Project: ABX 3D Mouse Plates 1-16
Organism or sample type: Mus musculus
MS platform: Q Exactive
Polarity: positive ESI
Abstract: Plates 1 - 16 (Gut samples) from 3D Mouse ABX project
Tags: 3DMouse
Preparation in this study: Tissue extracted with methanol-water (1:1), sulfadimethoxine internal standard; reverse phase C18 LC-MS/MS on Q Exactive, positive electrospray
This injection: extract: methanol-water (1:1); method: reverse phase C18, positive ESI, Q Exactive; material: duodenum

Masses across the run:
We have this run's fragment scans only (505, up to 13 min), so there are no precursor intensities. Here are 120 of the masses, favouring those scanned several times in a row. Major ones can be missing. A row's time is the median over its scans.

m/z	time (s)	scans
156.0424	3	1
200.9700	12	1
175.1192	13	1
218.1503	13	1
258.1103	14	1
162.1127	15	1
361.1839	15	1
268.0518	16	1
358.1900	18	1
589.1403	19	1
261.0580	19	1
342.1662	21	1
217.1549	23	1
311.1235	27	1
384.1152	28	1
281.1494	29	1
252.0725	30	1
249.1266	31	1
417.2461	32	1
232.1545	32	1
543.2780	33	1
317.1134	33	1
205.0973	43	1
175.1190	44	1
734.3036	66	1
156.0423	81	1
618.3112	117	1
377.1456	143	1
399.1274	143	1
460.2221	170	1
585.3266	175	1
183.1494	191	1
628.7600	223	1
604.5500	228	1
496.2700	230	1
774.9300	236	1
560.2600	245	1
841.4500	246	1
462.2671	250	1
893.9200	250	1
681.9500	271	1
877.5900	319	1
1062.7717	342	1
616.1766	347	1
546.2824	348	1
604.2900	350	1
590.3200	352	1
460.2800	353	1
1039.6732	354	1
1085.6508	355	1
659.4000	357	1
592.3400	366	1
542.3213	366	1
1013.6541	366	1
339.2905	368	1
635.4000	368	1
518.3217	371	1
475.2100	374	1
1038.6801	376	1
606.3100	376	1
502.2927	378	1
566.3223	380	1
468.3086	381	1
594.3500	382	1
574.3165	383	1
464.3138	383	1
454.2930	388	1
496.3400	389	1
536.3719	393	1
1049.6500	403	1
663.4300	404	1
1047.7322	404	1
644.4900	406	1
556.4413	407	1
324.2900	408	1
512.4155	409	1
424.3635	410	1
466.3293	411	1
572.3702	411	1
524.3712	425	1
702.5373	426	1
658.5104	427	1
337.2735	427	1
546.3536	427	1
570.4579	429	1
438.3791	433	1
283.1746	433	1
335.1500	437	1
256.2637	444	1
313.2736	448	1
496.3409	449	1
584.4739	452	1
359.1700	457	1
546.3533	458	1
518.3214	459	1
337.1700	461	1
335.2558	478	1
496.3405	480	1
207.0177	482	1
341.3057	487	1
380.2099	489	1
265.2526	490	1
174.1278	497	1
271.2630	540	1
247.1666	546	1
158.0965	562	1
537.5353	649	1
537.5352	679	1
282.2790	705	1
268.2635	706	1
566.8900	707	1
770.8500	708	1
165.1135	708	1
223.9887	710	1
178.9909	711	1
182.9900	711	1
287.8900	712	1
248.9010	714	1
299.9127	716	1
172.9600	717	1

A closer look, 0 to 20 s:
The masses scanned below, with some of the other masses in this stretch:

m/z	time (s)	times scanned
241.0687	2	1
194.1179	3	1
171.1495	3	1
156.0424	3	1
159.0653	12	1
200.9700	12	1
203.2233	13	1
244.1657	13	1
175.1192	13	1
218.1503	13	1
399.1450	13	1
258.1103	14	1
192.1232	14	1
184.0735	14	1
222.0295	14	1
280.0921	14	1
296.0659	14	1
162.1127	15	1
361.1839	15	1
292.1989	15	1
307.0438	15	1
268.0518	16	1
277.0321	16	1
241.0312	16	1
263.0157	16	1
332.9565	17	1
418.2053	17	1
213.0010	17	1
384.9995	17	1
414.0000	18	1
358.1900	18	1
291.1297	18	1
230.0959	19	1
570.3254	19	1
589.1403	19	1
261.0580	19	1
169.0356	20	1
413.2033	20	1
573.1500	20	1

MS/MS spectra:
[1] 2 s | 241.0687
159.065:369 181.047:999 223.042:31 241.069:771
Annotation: Tentatively triacetin, CC(=O)OCC(COC(C)=O)OC(C)=O (C9H14O6, [M+Na]+).
Possible structures for C9H14O6 [M+Na]+ (probability): triacetin, CC(=O)OCC(COC(C)=O)OC(C)=O: 61%; dimethyl 3-acetyloxypentanedioate, COC(=O)CC(CC(=O)OC)OC(C)=O: 4%; other: 35%
Peaks: 241.069 = precursor; 181.047 = C7H10NaO4+ (C2H4O2 lost); 159.065 = C7H11O4+ (C2H3NaO2 lost)

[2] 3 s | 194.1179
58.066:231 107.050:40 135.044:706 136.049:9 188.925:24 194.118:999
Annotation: Tentatively (4-carboxyphenyl)methyl-trimethylazanium, C[N+](C)(C)Cc1ccc(C(=O)O)cc1 (C11H16NO2, [M]+).
Possible structures for C11H16NO2 [M]+ (probability): (4-carboxyphenyl)methyl-trimethylazanium, C[N+](C)(C)Cc1ccc(C(=O)O)cc1: 58%; (3-carboxyphenyl)methyl-trimethylazanium, C[N+](C)(C)Cc1cccc(C(=O)O)c1: 6%; other: 36%
Peaks: 194.118 = precursor; 135.044 = C8H7O2+ (C3H9N lost); 107.050 = C7H7O+ (C4H9NO lost); 58.066 = C3H8N+

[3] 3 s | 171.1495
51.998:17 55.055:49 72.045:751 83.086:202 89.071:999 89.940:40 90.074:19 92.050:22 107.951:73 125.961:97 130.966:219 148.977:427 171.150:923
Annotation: Tentatively 3-Cyclohexyl-1,1-dimethylurea, CN(C)C(=O)NC1CCCCC1 or a related isomer (C9H18N2O, [M+H]+).
Possible structures for C9H18N2O [M+H]+ (probability): 3-Cyclohexyl-1,1-dimethylurea, CN(C)C(=O)NC1CCCCC1: 35%; other: 65%
Peaks: 171.150 = precursor; 89.071 = C3H9N2O+ (C6H10 lost); 83.086 = C6H11+ (C3H8N2O lost); 72.045 = C3H6NO+ (C6H13N lost); 55.055 = C4H7+

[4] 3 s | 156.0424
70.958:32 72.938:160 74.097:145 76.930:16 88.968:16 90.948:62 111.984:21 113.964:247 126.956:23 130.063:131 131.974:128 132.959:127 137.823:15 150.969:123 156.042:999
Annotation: Likely inorganic or metal-containing ion. A better scan would help confirm this.

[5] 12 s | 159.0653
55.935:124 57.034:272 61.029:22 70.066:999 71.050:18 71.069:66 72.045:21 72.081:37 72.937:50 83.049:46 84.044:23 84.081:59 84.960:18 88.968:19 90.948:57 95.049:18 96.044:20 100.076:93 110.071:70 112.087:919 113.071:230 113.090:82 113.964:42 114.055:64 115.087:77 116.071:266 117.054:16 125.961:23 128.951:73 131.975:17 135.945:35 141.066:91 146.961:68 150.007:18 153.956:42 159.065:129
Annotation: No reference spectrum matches. Formula: undetermined. Low-mass fragments fit 114.055 C5H8NO2+, 113.071 C5H9N2O+, 110.071 C5H8N3+, 57.034 C3H5O+.

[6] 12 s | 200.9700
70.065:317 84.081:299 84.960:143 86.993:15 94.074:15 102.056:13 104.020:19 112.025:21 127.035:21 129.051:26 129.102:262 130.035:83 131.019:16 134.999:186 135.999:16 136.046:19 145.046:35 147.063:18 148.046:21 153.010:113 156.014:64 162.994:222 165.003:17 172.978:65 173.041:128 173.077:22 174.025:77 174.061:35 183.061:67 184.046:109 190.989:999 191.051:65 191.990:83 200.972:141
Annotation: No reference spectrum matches. Formula: undetermined.

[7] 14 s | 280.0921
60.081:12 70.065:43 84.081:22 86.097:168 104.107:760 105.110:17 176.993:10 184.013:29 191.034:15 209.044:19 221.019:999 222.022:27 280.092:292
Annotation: [M+Na]+ of C8H20NO6P: Glycero-3-phosphocholine, C[N+](C)(C)CCOP(=O)([O-])OCC(O)CO. Likely class: Glycerophospholipids.
Possible structures for C8H20NO6P [M+Na]+ (probability): Glycero-3-phosphocholine, C[N+](C)(C)CCOP(=O)([O-])OCC(O)CO: 98%; other: 2%
Peaks: 280.092 = precursor; 221.019 = C5H11NaO6P+ (piece *CCOP(=O)([O-])OCC(O)CO); 104.107 = C5H14NO+ choline; 86.097 = C5H12N+; 70.065 = C4H8N+

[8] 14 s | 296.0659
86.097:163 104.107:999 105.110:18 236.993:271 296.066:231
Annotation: Elutes with scan 7, and the two masses fit one molecule, C8H20NO6P, as [M+Na]+ there and [M+K]+ here. Likely Glycero-3-phosphocholine, C[N+](C)(C)CCOP(=O)([O-])OCC(O)CO (C8H20NO6P, [M+K]+). Likely class: Glycerophospholipids.
Possible structures for C8H20NO6P [M+K]+ (probability): Glycero-3-phosphocholine, C[N+](C)(C)CCOP(=O)([O-])OCC(O)CO: 87%; other: 13%
Peaks: 296.066 = precursor; 236.993 = C5H11KO6P+ (piece *CCOP(=O)([O-])OCC(O)CO); 104.107 = C5H14NO+ choline; 86.097 = C5H12N+

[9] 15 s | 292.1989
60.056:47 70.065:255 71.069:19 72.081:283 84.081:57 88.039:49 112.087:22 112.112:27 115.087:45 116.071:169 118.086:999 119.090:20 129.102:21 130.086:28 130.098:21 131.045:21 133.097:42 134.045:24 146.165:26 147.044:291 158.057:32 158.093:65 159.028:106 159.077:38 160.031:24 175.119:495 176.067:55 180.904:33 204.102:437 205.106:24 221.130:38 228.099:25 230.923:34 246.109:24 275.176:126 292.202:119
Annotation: Tentative composition C14H27N3NaO2+. Another ion of the same compound would help confirm this.
Peaks: 292.202 = precursor; 158.093 = C6H12N3O2+; 147.044 = C9H7O2+; 133.097 = C5H13N2O2+; 118.086 = C5H12NO2+; 116.071 = C5H10NO2+; 115.087 = C5H11N2O+; 88.039 = C3H6NO2+; 84.081 = C5H10N+; 72.081 = C4H10N+; 70.065 = C4H8N+

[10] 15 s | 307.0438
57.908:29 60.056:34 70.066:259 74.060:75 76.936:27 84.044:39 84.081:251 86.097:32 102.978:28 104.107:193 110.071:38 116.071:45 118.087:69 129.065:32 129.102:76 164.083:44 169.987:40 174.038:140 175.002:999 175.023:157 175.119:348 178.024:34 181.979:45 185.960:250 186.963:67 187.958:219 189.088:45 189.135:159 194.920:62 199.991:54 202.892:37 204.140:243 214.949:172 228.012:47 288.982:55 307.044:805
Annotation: Tentatively Inosine, O=c1nc[nH]c2c1ncn2C1OC(CO)C(O)C1O (C10H12N4O5, [M+K]+). Another ion of the same compound would help confirm this.
Peaks: 307.044 = precursor; 175.002 = C5H4KN4O+; 174.038 = C4H6N4O4+•; 164.083 = C8H10N3O+; 116.071 = C5H10NO2+; 84.081 = C5H10N+; 74.060 = C3H8NO+; 70.066 = C4H8N+

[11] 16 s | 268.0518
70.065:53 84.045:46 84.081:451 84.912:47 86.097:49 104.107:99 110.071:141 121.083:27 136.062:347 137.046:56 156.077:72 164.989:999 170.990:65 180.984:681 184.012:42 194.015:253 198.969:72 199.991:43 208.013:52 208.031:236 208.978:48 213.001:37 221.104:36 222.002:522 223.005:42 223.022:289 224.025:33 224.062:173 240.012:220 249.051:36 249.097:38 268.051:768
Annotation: Likely Ergothioneine, C[N+](C)(C)C(Cc1cnc([S-])[nH]1)C(=O)O (C9H15N3O2S, [M+K]+). Another ion of the same compound would help confirm this.
Peaks: 268.051 = precursor; 224.062 = C8H15KN3S+ (CO2 lost); 208.978 = C6H6KN2O2S+ (piece *C(Cc1cnc([S-])[nH]1)C(=O)O); 208.031 = C7H11KN3S+ (C2H4O2 lost); 194.015 = C6H9KN3S+ (C3H6O2 lost); 180.984 = C5H6KN2OS+ (C4H9NO lost); 164.989 = C5H6KN2S+; 156.077 = C6H10N3O2+; 136.062 = C7H8N2O+•; 110.071 = C5H8N3+ histidine immonium; 104.107 = C5H14NO+ choline; 86.097 = C5H12N+; 84.081 = C5H10N+; 84.045 = C4H6NO+; 70.065 = C4H8N+

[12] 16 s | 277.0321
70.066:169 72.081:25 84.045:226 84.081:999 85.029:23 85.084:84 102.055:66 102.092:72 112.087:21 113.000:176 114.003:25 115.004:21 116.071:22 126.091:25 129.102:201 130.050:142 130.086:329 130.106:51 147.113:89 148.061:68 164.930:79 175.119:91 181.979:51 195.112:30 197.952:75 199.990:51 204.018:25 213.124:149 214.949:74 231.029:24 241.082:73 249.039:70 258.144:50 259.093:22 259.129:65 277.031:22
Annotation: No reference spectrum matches. Formula candidates: C9H13N2O4S2+ 0.19. Low-mass fragments fit 148.061 C5H10NO4+, 130.050 C5H8NO3+, 102.055 C4H8NO2+, 84.045 C4H6NO+, 70.066 C4H8N+.

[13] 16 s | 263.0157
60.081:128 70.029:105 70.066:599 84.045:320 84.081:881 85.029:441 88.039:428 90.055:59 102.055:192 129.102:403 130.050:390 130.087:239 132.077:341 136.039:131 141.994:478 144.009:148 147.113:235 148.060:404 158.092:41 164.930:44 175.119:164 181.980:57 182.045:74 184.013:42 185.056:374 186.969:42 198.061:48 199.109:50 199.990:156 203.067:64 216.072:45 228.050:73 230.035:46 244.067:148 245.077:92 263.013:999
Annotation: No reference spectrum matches. Formula: undetermined. Low-mass fragments fit 130.050 C5H8NO3+, 102.055 C4H8NO2+, 88.039 C3H6NO2+, 85.029 C4H5O2+, 84.045 C4H6NO+, 60.081 C3H10N+.

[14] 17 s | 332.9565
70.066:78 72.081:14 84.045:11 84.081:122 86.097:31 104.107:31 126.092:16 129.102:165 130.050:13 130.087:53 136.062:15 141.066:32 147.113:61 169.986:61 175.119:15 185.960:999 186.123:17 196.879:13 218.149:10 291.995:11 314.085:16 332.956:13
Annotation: Likely inorganic or metal-containing ion. A better scan would help confirm this.

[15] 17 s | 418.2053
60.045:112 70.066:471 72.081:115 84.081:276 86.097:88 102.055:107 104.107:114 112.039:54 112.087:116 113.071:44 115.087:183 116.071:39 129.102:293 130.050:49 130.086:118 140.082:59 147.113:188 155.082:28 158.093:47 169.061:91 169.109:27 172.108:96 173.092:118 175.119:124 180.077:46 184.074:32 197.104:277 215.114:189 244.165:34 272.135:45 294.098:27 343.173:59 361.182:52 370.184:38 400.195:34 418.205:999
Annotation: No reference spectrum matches. Formula: undetermined. Mass differences fit C2H5NO2 to 343.173. Low-mass fragments fit 173.092 C7H13N2O3+, 172.108 C7H14N3O2+, 169.061 C7H9N2O3+, 158.093 C6H12N3O2+, 147.113 C6H15N2O2+, 140.082 C6H10N3O+, 130.086 C6H12NO2+, 130.050 C5H8NO3+, 129.102 C6H13N2O+, 116.071 C5H10NO2+, 115.087 C5H11N2O+, 113.071 C5H9N2O+, 112.087 C5H10N3+, 112.039 C5H6NO2+, 104.107 C5H14NO+, 102.055 C4H8NO2+, 86.097 C5H12N+, 84.081 C5H10N+, 72.081 C4H10N+, 70.066 C4H8N+, 60.045 C2H6NO+.

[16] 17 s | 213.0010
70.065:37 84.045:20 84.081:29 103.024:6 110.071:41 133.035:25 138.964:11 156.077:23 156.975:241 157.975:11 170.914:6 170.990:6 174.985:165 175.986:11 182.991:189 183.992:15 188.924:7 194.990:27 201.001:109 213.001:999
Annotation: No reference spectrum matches. Formula: undetermined. Mass differences fit H2O to 194.990, CH2O to 182.991, HPO3 to 133.035.

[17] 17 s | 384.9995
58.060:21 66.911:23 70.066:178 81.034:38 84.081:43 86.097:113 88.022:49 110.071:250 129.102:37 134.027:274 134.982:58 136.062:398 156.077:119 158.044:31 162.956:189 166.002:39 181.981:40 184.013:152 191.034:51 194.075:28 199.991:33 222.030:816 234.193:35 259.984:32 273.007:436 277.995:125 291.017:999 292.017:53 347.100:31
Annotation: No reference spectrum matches. Formula: undetermined. Low-mass fragments fit 136.062 C5H6N5+, 110.071 C5H8N3+, 86.097 C5H12N+, 70.066 C4H8N+.

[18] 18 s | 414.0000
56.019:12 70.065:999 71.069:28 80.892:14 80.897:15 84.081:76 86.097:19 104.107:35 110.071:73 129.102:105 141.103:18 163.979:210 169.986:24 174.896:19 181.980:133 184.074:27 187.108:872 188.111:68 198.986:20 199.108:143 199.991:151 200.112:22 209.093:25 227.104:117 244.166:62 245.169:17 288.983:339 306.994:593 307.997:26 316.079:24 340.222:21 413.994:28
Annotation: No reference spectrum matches. Formula: undetermined. Low-mass fragments fit 129.102 C6H13N2O+, 110.071 C5H8N3+, 84.081 C5H10N+, 70.065 C4H8N+.

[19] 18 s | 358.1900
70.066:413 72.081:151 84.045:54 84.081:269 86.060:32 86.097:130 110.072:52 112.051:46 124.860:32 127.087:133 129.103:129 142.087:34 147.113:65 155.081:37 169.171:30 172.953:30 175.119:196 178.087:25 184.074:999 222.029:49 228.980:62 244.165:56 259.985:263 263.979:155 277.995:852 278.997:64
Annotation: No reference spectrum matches. Formula: undetermined. Low-mass fragments fit 147.113 C6H15N2O2+, 129.103 C6H13N2O+, 127.087 C6H11N2O+, 110.072 C5H8N3+, 86.097 C5H12N+, 84.081 C5H10N+, 84.045 C4H6NO+, 72.081 C4H10N+, 70.066 C4H8N+.

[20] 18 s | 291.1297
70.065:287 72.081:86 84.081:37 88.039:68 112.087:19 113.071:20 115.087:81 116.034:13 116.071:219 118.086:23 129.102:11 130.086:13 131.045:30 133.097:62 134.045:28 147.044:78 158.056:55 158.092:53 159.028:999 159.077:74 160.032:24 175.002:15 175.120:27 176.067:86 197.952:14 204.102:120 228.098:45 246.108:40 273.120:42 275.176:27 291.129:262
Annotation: Likely Argininosuccinic acid, N=C(NCCCC(N)C(=O)O)NC(CC(=O)O)C(=O)O (C10H18N4O6, [M+H]+). Likely class: Carboxylic acids and derivatives.
Possible structures for C10H18N4O6 [M+H]+ (probability): Argininosuccinic acid, N=C(NCCCC(N)C(=O)O)NC(CC(=O)O)C(=O)O: 87%; other: 13%
Peaks: 291.129 = precursor; 273.120 = C10H17N4O5+ (H2O lost); 246.108 = C9H16N3O5+ (CH3NO lost); 228.098 = C9H14N3O4+ (CH5NO2 lost); 176.067 = C5H10N3O4+ (piece *NC(=N)NC(CC(=O)O)C(=O)O); 159.077 = C6H11N2O3+; 159.028 = C4H5N3O4+•; 158.092 = C6H12N3O2+ (piece *C(=N)NCCCC(N)C(=O)O); 158.056 = C5H8N3O3+; 133.097 = C5H13N2O2+ (piece *NCCCC(N)C(=O)O); 116.071 = C5H10NO2+ (piece *CCCC(N)C(=O)O); 115.087 = C5H11N2O+; 88.039 = C3H6NO2+; 72.081 = C4H10N+; 70.065 = C4H8N+

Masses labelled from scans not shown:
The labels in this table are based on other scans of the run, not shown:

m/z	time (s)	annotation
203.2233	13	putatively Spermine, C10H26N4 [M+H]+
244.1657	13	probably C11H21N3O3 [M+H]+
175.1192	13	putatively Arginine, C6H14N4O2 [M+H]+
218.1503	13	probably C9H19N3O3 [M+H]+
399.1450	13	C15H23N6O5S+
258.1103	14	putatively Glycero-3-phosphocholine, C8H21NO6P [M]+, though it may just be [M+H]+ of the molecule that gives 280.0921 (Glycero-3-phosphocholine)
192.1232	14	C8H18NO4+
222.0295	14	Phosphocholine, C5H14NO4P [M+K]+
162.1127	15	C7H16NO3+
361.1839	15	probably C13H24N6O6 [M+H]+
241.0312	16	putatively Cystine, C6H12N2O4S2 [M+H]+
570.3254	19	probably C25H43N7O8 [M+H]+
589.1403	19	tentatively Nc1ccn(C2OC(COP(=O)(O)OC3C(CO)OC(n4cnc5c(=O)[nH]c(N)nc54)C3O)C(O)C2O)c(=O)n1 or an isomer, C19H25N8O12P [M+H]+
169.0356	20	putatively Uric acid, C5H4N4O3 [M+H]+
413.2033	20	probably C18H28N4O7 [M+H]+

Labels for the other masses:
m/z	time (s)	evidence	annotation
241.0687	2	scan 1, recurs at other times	tentatively triacetin, C9H14O6 [M+Na]+ (perhaps background, or a peak's tail)
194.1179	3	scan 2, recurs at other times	tentatively (4-carboxyphenyl)methyl-trimethylazanium, C11H16NO2 [M]+, usually a lab contaminant (perhaps background, or a peak's tail)
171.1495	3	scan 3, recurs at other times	tentatively 3-Cyclohexyl-1,1-dimethylurea or an isomer, C9H18N2O [M+H]+ (perhaps background, or a peak's tail)
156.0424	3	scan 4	probably an inorganic or metal-containing ion
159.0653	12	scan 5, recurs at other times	no label (perhaps background, or a peak's tail)
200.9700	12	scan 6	no label
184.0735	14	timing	probably [M+H]+ of the molecule that gives 222.0295 (Phosphocholine)
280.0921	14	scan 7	Glycero-3-phosphocholine, C8H20NO6P [M+Na]+
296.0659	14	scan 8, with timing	probably [M+K]+ of the molecule that gives 280.0921 (Glycero-3-phosphocholine)
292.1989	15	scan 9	tentatively C14H27N3NaO2+
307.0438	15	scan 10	tentatively Inosine, C10H12N4O5 [M+K]+
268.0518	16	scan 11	likely Ergothioneine, C9H15N3O2S [M+K]+
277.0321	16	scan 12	no label
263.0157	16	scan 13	no label
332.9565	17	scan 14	probably an inorganic or metal-containing ion
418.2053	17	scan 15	no label
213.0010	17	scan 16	no label
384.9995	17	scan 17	no label
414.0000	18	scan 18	no label
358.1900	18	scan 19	no label
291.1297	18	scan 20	likely Argininosuccinic acid, C10H18N4O6 [M+H]+
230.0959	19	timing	probably [M+H]+ of the molecule that gives 268.0518 (likely Ergothioneine)
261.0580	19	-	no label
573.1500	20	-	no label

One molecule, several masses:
- At 14 s, 2 masses probably come from one molecule, Phosphocholine (C5H14NO4P): 222.0295 [M+K]+ and 184.0735 [M+H]+.
- At 14 s, 2 masses probably come from one molecule, Glycero-3-phosphocholine (C8H20NO6P): 280.0921 [M+Na]+ and 296.0659 [M+K]+.
- At 16 s, 2 masses probably come from one molecule, likely Ergothioneine (C9H15N3O2S): 268.0518 [M+K]+ and 230.0959 [M+H]+.